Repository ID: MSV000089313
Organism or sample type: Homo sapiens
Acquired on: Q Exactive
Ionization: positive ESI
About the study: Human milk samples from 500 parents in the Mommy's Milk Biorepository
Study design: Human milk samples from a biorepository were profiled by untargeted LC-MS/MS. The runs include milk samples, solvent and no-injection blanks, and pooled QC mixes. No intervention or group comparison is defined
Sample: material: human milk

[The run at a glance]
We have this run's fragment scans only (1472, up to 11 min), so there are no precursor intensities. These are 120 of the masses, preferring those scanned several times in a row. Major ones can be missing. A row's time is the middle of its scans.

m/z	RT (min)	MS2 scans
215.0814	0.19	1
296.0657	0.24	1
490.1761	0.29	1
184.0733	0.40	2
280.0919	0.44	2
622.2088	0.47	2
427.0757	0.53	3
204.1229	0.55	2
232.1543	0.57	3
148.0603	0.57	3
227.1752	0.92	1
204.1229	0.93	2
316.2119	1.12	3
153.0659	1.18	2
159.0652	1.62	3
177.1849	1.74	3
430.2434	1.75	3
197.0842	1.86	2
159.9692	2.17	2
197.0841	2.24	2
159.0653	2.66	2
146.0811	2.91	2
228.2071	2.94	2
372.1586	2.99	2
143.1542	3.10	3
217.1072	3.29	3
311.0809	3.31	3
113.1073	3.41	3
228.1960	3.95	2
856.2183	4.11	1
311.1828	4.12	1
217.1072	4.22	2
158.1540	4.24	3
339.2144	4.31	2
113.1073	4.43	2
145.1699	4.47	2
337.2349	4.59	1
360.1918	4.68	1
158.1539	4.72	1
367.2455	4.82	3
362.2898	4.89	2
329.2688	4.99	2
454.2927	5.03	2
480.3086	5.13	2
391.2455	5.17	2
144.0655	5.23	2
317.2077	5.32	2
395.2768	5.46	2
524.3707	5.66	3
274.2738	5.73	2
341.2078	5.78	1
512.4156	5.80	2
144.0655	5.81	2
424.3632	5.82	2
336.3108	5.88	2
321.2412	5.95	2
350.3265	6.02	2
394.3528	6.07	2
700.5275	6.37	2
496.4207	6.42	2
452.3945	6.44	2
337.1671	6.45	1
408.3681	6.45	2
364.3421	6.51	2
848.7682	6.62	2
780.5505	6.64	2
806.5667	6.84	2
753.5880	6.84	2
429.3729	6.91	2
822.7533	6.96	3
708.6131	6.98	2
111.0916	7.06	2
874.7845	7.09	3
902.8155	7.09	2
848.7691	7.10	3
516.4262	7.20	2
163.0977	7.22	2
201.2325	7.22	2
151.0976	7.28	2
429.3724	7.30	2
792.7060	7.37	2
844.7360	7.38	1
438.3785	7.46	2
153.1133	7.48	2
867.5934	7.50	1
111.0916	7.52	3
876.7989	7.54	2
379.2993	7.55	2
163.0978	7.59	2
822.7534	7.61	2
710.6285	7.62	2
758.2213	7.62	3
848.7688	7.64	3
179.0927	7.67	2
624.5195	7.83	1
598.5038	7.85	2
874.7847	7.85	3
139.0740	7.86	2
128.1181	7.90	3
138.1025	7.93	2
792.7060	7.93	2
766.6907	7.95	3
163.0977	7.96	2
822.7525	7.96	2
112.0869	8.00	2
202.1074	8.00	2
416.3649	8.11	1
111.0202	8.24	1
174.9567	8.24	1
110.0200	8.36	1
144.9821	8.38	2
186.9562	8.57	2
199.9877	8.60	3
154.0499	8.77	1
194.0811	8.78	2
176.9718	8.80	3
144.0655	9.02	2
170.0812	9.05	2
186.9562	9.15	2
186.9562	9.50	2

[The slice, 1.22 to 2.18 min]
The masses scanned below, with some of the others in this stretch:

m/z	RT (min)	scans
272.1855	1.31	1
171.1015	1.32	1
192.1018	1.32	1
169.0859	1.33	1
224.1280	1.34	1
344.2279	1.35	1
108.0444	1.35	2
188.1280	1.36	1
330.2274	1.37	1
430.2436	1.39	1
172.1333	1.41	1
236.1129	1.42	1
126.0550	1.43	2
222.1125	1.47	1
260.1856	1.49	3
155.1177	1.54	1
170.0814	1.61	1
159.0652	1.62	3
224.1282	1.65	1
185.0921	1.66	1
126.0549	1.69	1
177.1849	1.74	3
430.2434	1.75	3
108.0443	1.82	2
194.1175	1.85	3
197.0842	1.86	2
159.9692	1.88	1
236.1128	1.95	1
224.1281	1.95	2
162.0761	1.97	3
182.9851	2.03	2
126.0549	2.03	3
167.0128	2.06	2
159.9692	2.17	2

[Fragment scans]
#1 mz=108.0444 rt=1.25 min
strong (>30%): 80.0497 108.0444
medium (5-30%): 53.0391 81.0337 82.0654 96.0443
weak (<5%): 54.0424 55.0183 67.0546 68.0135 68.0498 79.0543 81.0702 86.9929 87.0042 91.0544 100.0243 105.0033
The ion is C6H6NO+.
Peaks:
  53.0391 C4H5+ (C2HNO lost)
  55.0183 C3H3O+ (C3H3N lost)
  68.0135 C3H2NO+ (C3H4 lost)
  80.0497 C5H6N+ (CO lost)
  81.0337 C5H5O+ (HCN lost)
  108.0444 precursor
Ranked candidates:
  3-amino-4-hydroxycyclohexa-2,5-dien-1-one, NC1=CC(=O)C=CC1O as [M+H-H2O]+, p=0.09
  Pyridine-3-carbaldehyde, O=Cc1cccnc1 as [M+H]+, p=0.05
  something else, p=0.86

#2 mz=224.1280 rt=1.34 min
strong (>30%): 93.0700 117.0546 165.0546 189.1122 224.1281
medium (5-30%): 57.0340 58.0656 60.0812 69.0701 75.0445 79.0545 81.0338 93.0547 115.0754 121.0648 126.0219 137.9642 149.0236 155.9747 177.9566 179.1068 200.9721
The ion is C12H18NO3+.
Peaks:
  57.0340 C3H5O+
  58.0656 C3H8N+
  60.0812 C3H10N+
  69.0701 C5H9+
  75.0445 C3H7O2+
  79.0545 C6H7+
  81.0338 C5H5O+
  93.0547 C3H9O3+
  93.0700 C7H9+
  115.0754 C6H11O2+
  117.0546 C5H9O3+
  121.0648 C8H9O+
  165.0546 C9H9O3+ (C3H9N lost)
  179.1068 C11H15O2+ (CH3NO lost)
  224.1281 precursor

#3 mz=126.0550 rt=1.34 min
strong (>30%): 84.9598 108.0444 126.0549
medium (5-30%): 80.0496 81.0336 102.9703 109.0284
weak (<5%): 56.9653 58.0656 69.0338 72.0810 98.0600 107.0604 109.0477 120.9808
Ion C6H8NO2+, likely [M+H]+ of C6H7NO2; structure open. Likely class: Phenols.
Peaks:
  80.0496 C5H6N+ (CH2O2 lost)
  81.0336 C5H5O+ (CH3NO lost)
  108.0444 C6H6NO+ (H2O lost)
  109.0284 C6H5O2+ (NH3 lost)
  126.0549 precursor
Ranked candidates for C6H7NO2 [M+H]+:
  4-aminobenzene-1,3-diol, Nc1ccc(O)cc1O, p=0.11
  4-Aminocatechol, Nc1ccc(O)c(O)c1, p=0.11
  3-aminobenzene-1,2-diol, Nc1cccc(O)c1O, p=0.07
  2-aminobenzene-1,3-diol, Nc1c(O)cccc1O, p=0.05
  aminohydroquinone, Nc1cc(O)ccc1O, p=0.04
  something else, p=0.62

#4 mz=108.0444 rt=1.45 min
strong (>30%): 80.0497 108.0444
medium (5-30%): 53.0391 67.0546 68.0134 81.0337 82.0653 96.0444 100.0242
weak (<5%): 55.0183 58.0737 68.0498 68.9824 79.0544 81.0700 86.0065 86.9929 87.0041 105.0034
The ion is C6H6NO+.
Peaks:
  53.0391 C4H5+ (C2HNO lost)
  55.0183 C3H3O+ (C3H3N lost)
  68.0134 C3H2NO+ (C3H4 lost)
  80.0497 C5H6N+ (CO lost)
  81.0337 C5H5O+ (HCN lost)
  108.0444 precursor
Ranked candidates:
  3-amino-4-hydroxycyclohexa-2,5-dien-1-one, NC1=CC(=O)C=CC1O as [M+H-H2O]+, p=0.18
  Pyridine-3-carbaldehyde, O=Cc1cccnc1 as [M+H]+, p=0.05
  something else, p=0.77

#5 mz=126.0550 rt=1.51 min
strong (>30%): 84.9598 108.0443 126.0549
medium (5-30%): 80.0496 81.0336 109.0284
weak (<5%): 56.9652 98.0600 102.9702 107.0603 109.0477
Ion C6H8NO2+, likely [M+H]+ of C6H7NO2; structure open. Likely class: Phenols.
Peaks:
  80.0496 C5H6N+ (CH2O2 lost)
  81.0336 C5H5O+ (CH3NO lost)
  108.0443 C6H6NO+ (H2O lost)
  109.0284 C6H5O2+ (NH3 lost)
  126.0549 precursor
Ranked candidates for C6H7NO2 [M+H]+:
  4-aminobenzene-1,3-diol, Nc1ccc(O)cc1O, p=0.11
  4-Aminocatechol, Nc1ccc(O)c(O)c1, p=0.11
  3-aminobenzene-1,2-diol, Nc1cccc(O)c1O, p=0.07
  2-aminobenzene-1,3-diol, Nc1c(O)cccc1O, p=0.05
  aminohydroquinone, Nc1cc(O)ccc1O, p=0.04
  something else, p=0.62

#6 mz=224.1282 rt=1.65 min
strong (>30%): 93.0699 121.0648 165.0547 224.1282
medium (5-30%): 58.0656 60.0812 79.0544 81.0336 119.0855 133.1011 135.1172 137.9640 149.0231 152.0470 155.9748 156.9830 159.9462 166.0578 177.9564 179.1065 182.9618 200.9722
The ion is C12H18NO3+.
Peaks:
  58.0656 C3H8N+
  60.0812 C3H10N+
  79.0544 C6H7+
  81.0336 C5H5O+
  93.0699 C7H9+
  119.0855 C9H11+
  121.0648 C8H9O+
  133.1011 C10H13+ (C2H5NO3 lost)
  135.1172 C10H15+ (C2H3NO3 lost)
  152.0470 C8H8O3+•
  165.0547 C9H9O3+ (C3H9N lost)
  179.1065 C11H15O2+ (CH3NO lost)
  224.1282 precursor

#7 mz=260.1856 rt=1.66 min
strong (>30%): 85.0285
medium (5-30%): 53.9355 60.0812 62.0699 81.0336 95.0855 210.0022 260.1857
The ion is C13H26NO4+.
Peaks:
  60.0812 C3H10N+
  81.0336 C5H5O+
  85.0285 C4H5O2+
  95.0855 C7H11+
  260.1857 precursor

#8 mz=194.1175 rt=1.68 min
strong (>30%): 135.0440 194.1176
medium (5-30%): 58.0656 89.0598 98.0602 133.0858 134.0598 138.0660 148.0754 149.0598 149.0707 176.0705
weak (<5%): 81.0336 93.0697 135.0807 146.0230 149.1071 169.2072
The ion is C11H16NO2+.
Peaks:
  58.0656 C3H8N+
  81.0336 C5H5O+
  93.0697 C7H9+
  98.0602 C5H8NO+ (C6H8O lost)
  134.0598 C8H8NO+ (C3H8O lost)
  135.0440 C8H7O2+ (C3H9N lost)
  135.0807 C9H11O+ (C2H5NO lost)
  148.0754 C9H10NO+ (C2H6O lost)
  149.0598 C9H9O2+ (C2H7N lost)
  194.1176 precursor
Ranked candidates:
  (3-carboxyphenyl)methyl-trimethylazanium, C[N+](C)(C)Cc1cccc(C(=O)O)c1 as [M]+, p=0.22
  (4-carboxyphenyl)methyl-trimethylazanium, C[N+](C)(C)Cc1ccc(C(=O)O)cc1 as [M]+, p=0.15
  1,3-Benzodioxolylbutanamine, CCC(N)Cc1ccc2c(c1)OCO2 as [M+H]+, p=0.08
  C[N+](C)(C)Cc1ccc2c(c1)OCO2 as [M]+ (in silico), p=0.03
  something else, p=0.52

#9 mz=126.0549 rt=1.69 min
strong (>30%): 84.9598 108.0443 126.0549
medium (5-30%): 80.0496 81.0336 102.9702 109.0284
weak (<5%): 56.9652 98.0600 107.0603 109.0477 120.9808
Ion C6H8NO2+, likely [M+H]+ of C6H7NO2; structure open. Likely class: Phenols.
Peaks:
  80.0496 C5H6N+ (CH2O2 lost)
  81.0336 C5H5O+ (CH3NO lost)
  108.0443 C6H6NO+ (H2O lost)
  109.0284 C6H5O2+ (NH3 lost)
  126.0549 precursor
Ranked candidates for C6H7NO2 [M+H]+:
  4-aminobenzene-1,3-diol, Nc1ccc(O)cc1O, p=0.11
  4-Aminocatechol, Nc1ccc(O)c(O)c1, p=0.11
  3-aminobenzene-1,2-diol, Nc1cccc(O)c1O, p=0.07
  2-aminobenzene-1,3-diol, Nc1c(O)cccc1O, p=0.05
  aminohydroquinone, Nc1cc(O)ccc1O, p=0.04
  something else, p=0.62

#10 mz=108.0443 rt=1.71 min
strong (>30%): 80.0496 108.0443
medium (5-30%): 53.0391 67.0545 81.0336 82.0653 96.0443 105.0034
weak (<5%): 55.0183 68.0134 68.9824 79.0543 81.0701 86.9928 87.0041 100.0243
The ion is C6H6NO+.
Peaks:
  53.0391 C4H5+ (C2HNO lost)
  55.0183 C3H3O+ (C3H3N lost)
  68.0134 C3H2NO+ (C3H4 lost)
  80.0496 C5H6N+ (CO lost)
  81.0336 C5H5O+ (HCN lost)
  108.0443 precursor
Ranked candidates:
  3-amino-4-hydroxycyclohexa-2,5-dien-1-one, NC1=CC(=O)C=CC1O as [M+H-H2O]+, p=0.18
  Pyridine-3-carbaldehyde, O=Cc1cccnc1 as [M+H]+, p=0.05
  something else, p=0.77

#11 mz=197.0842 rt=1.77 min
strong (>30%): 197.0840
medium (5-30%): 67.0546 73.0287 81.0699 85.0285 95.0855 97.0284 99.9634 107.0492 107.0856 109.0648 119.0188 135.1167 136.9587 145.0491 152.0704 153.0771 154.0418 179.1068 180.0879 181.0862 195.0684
Low-mass fragments fit 107.0856 C8H11+, 95.0855 C7H11+, 81.0699 C6H9+, 67.0546 C5H7+. Formula: undetermined. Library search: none.

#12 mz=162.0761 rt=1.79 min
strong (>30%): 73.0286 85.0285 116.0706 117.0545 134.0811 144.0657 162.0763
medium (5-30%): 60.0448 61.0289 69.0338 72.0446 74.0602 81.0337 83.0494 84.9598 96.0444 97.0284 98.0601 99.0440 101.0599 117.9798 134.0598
The ion is C6H12NO4+.
Peaks:
  60.0448 C2H6NO+
  61.0289 C2H5O2+
  69.0338 C4H5O+ (C2H7NO3 lost)
  72.0446 C3H6NO+ (C3H6O3 lost)
  73.0286 C3H5O2+ (C3H7NO2 lost)
  74.0602 C3H8NO+ (C3H4O3 lost)
  81.0337 C5H5O+
  83.0494 C5H7O+ (CH5NO3 lost)
  85.0285 C4H5O2+ (C2H7NO2 lost)
  96.0444 C5H6NO+
  97.0284 C5H5O2+
  98.0601 C5H8NO+ (CH2O2 + H2O lost)
  99.0440 C5H7O2+ (CH5NO2 lost)
  101.0599 C5H9O2+ (CH3NO2 lost)
  116.0706 C5H10NO2+ (CH2O2 lost)
  117.0545 C5H9O3+ (CH3NO lost)
  134.0811 C5H12NO3+ (CO lost)
  144.0657 C6H10NO3+ (H2O lost)
  162.0763 precursor

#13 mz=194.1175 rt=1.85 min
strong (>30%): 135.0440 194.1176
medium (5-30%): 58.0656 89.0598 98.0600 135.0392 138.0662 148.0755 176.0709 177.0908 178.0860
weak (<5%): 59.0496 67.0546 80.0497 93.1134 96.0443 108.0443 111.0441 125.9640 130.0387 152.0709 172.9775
The ion is C11H16NO2+.
Peaks:
  58.0656 C3H8N+
  59.0496 C3H7O+
  67.0546 C5H7+
  80.0497 C5H6N+
  96.0443 C5H6NO+ (C6H10O lost)
  98.0600 C5H8NO+ (C6H8O lost)
  108.0443 C6H6NO+ (C5H10O lost)
  111.0441 C6H7O2+ (C5H9N lost)
  135.0440 C8H7O2+ (C3H9N lost)
  148.0755 C9H10NO+ (C2H6O lost)
  152.0709 C8H10NO2+ (C3H6 lost)
  177.0908 C11H13O2+ (NH3 lost)
  178.0860 C10H12NO2+ (CH4 lost)
  194.1176 precursor
Ranked candidates:
  4-[2-(prop-2-enylamino)ethyl]benzene-1,2-diol, C=CCNCCc1ccc(O)c(O)c1 as [M+H]+, p=0.06
  isoproterenol, CC(C)NCC(O)c1ccc(O)c(O)c1 as [M+H-H2O]+, p=0.04
  something else, p=0.90

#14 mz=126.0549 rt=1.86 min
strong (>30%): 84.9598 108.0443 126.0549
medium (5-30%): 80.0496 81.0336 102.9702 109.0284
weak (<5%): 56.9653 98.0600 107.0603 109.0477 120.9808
Ion C6H8NO2+, likely [M+H]+ of C6H7NO2; structure open. Likely class: Phenols.
Peaks:
  80.0496 C5H6N+ (CH2O2 lost)
  81.0336 C5H5O+ (CH3NO lost)
  108.0443 C6H6NO+ (H2O lost)
  109.0284 C6H5O2+ (NH3 lost)
  126.0549 precursor
Ranked candidates for C6H7NO2 [M+H]+:
  4-aminobenzene-1,3-diol, Nc1ccc(O)cc1O, p=0.11
  4-Aminocatechol, Nc1ccc(O)c(O)c1, p=0.11
  3-aminobenzene-1,2-diol, Nc1cccc(O)c1O, p=0.07
  2-aminobenzene-1,3-diol, Nc1c(O)cccc1O, p=0.05
  aminohydroquinone, Nc1cc(O)ccc1O, p=0.04
  something else, p=0.62

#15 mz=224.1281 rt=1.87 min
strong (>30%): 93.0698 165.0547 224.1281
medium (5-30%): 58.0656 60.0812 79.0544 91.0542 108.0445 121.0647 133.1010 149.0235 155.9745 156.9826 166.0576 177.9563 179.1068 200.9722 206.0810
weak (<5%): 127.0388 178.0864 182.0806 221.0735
The ion is C12H18NO3+.
Peaks:
  58.0656 C3H8N+
  60.0812 C3H10N+
  79.0544 C6H7+
  91.0542 C7H7+
  93.0698 C7H9+
  108.0445 C6H6NO+
  121.0647 C8H9O+
  127.0388 C6H7O3+ (C6H11N lost)
  133.1010 C10H13+ (C2H5NO3 lost)
  165.0547 C9H9O3+ (C3H9N lost)
  178.0864 C10H12NO2+ (C2H6O lost)
  179.1068 C11H15O2+ (CH3NO lost)
  182.0806 C9H12NO3+ (C3H6 lost)
  224.1281 precursor

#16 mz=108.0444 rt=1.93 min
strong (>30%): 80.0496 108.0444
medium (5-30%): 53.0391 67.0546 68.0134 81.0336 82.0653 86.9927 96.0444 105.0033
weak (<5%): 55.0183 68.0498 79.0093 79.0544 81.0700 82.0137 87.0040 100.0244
The ion is C6H6NO+.
Peaks:
  53.0391 C4H5+ (C2HNO lost)
  55.0183 C3H3O+ (C3H3N lost)
  68.0134 C3H2NO+ (C3H4 lost)
  80.0496 C5H6N+ (CO lost)
  81.0336 C5H5O+ (HCN lost)
  108.0444 precursor
Ranked candidates:
  3-amino-4-hydroxycyclohexa-2,5-dien-1-one, NC1=CC(=O)C=CC1O as [M+H-H2O]+, p=0.18
  Pyridine-3-carbaldehyde, O=Cc1cccnc1 as [M+H]+, p=0.05
  something else, p=0.77

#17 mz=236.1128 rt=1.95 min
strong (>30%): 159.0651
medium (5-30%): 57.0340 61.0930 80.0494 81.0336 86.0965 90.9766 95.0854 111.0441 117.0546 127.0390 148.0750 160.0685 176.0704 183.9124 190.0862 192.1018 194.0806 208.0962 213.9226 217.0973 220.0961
The ion is C9H18NO6+.
Peaks:
  57.0340 C3H5O+
  80.0494 C5H6N+
  81.0336 C5H5O+
  86.0965 C5H12N+
  95.0854 C7H11+
  111.0441 C6H7O2+
  117.0546 C5H9O3+
  127.0390 C6H7O3+
  159.0651 C7H11O4+ (C2H7NO2 lost)
Ranked candidates for C9H14O6 [M+NH4]+:
  triacetin, CC(=O)OCC(COC(C)=O)OC(C)=O, p=0.21
  something else, p=0.79

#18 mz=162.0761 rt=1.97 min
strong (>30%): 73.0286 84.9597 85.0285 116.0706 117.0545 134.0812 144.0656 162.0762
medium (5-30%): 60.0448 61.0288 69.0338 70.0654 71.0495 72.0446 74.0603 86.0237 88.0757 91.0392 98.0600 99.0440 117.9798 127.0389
The ion is C6H12NO4+.
Peaks:
  60.0448 C2H6NO+
  61.0288 C2H5O2+
  69.0338 C4H5O+ (C2H7NO3 lost)
  70.0654 C4H8N+ (C2H4O4 lost)
  71.0495 C4H7O+ (C2H5NO3 lost)
  72.0446 C3H6NO+ (C3H6O3 lost)
  73.0286 C3H5O2+ (C3H7NO2 lost)
  74.0603 C3H8NO+ (C3H4O3 lost)
  85.0285 C4H5O2+ (C2H7NO2 lost)
  86.0237 C3H4NO2+ (C3H8O2 lost)
  88.0757 C4H10NO+ (C2H2O3 lost)
  91.0392 C3H7O3+ (C3H5NO lost)
  98.0600 C5H8NO+ (CH2O2 + H2O lost)
  99.0440 C5H7O2+ (CH5NO2 lost)
  116.0706 C5H10NO2+ (CH2O2 lost)
  117.0545 C5H9O3+ (CH3NO lost)
  127.0389 C6H7O3+ (H2O + NH3 lost)
  134.0812 C5H12NO3+ (CO lost)
  144.0656 C6H10NO3+ (H2O lost)
  162.0762 precursor

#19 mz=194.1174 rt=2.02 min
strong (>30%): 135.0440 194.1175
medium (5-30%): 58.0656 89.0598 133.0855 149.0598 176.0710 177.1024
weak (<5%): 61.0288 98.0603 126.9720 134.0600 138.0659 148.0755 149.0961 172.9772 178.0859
The ion is C11H16NO2+.
Peaks:
  58.0656 C3H8N+
  61.0288 C2H5O2+
  98.0603 C5H8NO+ (C6H8O lost)
  134.0600 C8H8NO+ (C3H8O lost)
  135.0440 C8H7O2+ (C3H9N lost)
  148.0755 C9H10NO+ (C2H6O lost)
  149.0598 C9H9O2+ (C2H7N lost)
  149.0961 C10H13O+ (CH3NO lost)
  178.0859 C10H12NO2+ (CH4 lost)
  194.1175 precursor
Ranked candidates:
  (3-carboxyphenyl)methyl-trimethylazanium, C[N+](C)(C)Cc1cccc(C(=O)O)c1 as [M]+, p=0.22
  (4-carboxyphenyl)methyl-trimethylazanium, C[N+](C)(C)Cc1ccc(C(=O)O)cc1 as [M]+, p=0.15
  1,3-Benzodioxolylbutanamine, CCC(N)Cc1ccc2c(c1)OCO2 as [M+H]+, p=0.08
  C[N+](C)(C)Cc1ccc2c(c1)OCO2 as [M]+ (in silico), p=0.03
  something else, p=0.52

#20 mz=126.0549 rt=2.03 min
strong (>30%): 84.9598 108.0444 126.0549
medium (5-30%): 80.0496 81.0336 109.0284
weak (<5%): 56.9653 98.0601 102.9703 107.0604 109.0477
Ion C6H8NO2+, likely [M+H]+ of C6H7NO2; structure open.
Peaks:
  80.0496 C5H6N+ (CH2O2 lost)
  81.0336 C5H5O+ (CH3NO lost)
  108.0444 C6H6NO+ (H2O lost)
  109.0284 C6H5O2+ (NH3 lost)
  126.0549 precursor
Ranked candidates for C6H7NO2 [M+H]+:
  4-aminobenzene-1,3-diol, Nc1ccc(O)cc1O, p=0.11
  4-Aminocatechol, Nc1ccc(O)c(O)c1, p=0.11
  3-aminobenzene-1,2-diol, Nc1cccc(O)c1O, p=0.07
  2-aminobenzene-1,3-diol, Nc1c(O)cccc1O, p=0.05
  aminohydroquinone, Nc1cc(O)ccc1O, p=0.04
  something else, p=0.62

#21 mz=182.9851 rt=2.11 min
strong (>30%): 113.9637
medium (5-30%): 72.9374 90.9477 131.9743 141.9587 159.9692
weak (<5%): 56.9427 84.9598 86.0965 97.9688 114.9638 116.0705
Reads as inorganic or metal-containing ion.

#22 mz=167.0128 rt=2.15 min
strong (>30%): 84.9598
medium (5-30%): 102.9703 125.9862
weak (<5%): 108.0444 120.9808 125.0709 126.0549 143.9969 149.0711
Reads as inorganic or metal-containing ion.

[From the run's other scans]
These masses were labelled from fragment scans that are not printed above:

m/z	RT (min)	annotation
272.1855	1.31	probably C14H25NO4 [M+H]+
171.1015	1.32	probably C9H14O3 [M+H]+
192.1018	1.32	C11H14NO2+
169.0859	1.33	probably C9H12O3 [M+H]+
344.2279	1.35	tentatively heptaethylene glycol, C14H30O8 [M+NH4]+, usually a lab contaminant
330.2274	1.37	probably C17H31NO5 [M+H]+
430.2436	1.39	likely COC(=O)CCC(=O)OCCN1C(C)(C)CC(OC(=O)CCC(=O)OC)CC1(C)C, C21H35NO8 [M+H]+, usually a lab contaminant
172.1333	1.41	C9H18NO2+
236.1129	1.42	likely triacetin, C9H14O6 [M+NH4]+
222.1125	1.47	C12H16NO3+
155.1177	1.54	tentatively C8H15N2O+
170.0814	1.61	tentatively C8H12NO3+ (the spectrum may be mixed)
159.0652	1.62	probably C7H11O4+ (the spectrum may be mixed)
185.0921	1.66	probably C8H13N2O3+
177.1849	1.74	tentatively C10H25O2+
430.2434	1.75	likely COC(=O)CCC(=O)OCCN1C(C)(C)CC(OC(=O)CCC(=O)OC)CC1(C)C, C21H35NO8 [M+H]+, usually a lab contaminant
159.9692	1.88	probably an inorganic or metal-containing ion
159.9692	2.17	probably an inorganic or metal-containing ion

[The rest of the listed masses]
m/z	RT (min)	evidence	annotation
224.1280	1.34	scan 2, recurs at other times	C12H18NO3+ (perhaps background, or a peak's tail)
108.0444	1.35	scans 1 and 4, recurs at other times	C6H6NO+ (perhaps background, or a peak's tail)
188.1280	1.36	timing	probably [M+NH4]+ of the molecule that gives 171.1015 (C9H14O3)
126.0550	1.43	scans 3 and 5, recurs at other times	probably C6H7NO2 [M+H]+ (perhaps background, or a peak's tail)
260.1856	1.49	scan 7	C13H26NO4+
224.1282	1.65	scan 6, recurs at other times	C12H18NO3+ (perhaps background, or a peak's tail)
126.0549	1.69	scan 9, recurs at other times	probably C6H7NO2 [M+H]+ (perhaps background, or a peak's tail)
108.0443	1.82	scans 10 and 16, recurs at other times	C6H6NO+ (perhaps background, or a peak's tail)
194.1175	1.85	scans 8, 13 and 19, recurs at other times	C11H16NO2+ (perhaps background, or a peak's tail)
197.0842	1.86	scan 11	no label
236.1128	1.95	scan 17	C9H18NO6+
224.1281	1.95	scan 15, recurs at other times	C12H18NO3+ (perhaps background, or a peak's tail)
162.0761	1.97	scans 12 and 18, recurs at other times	C6H12NO4+ (perhaps background, or a peak's tail)
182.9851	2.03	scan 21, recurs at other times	probably an inorganic or metal-containing ion (perhaps background, or a peak's tail)
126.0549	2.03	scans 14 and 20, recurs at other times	probably C6H7NO2 [M+H]+ (perhaps background, or a peak's tail)
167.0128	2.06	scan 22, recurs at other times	probably an inorganic or metal-containing ion (perhaps background, or a peak's tail)

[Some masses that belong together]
- At 1.32 min, 2 masses probably come from one molecule, C9H14O3: 171.1015 [M+H]+ and 188.1280 [M+NH4]+.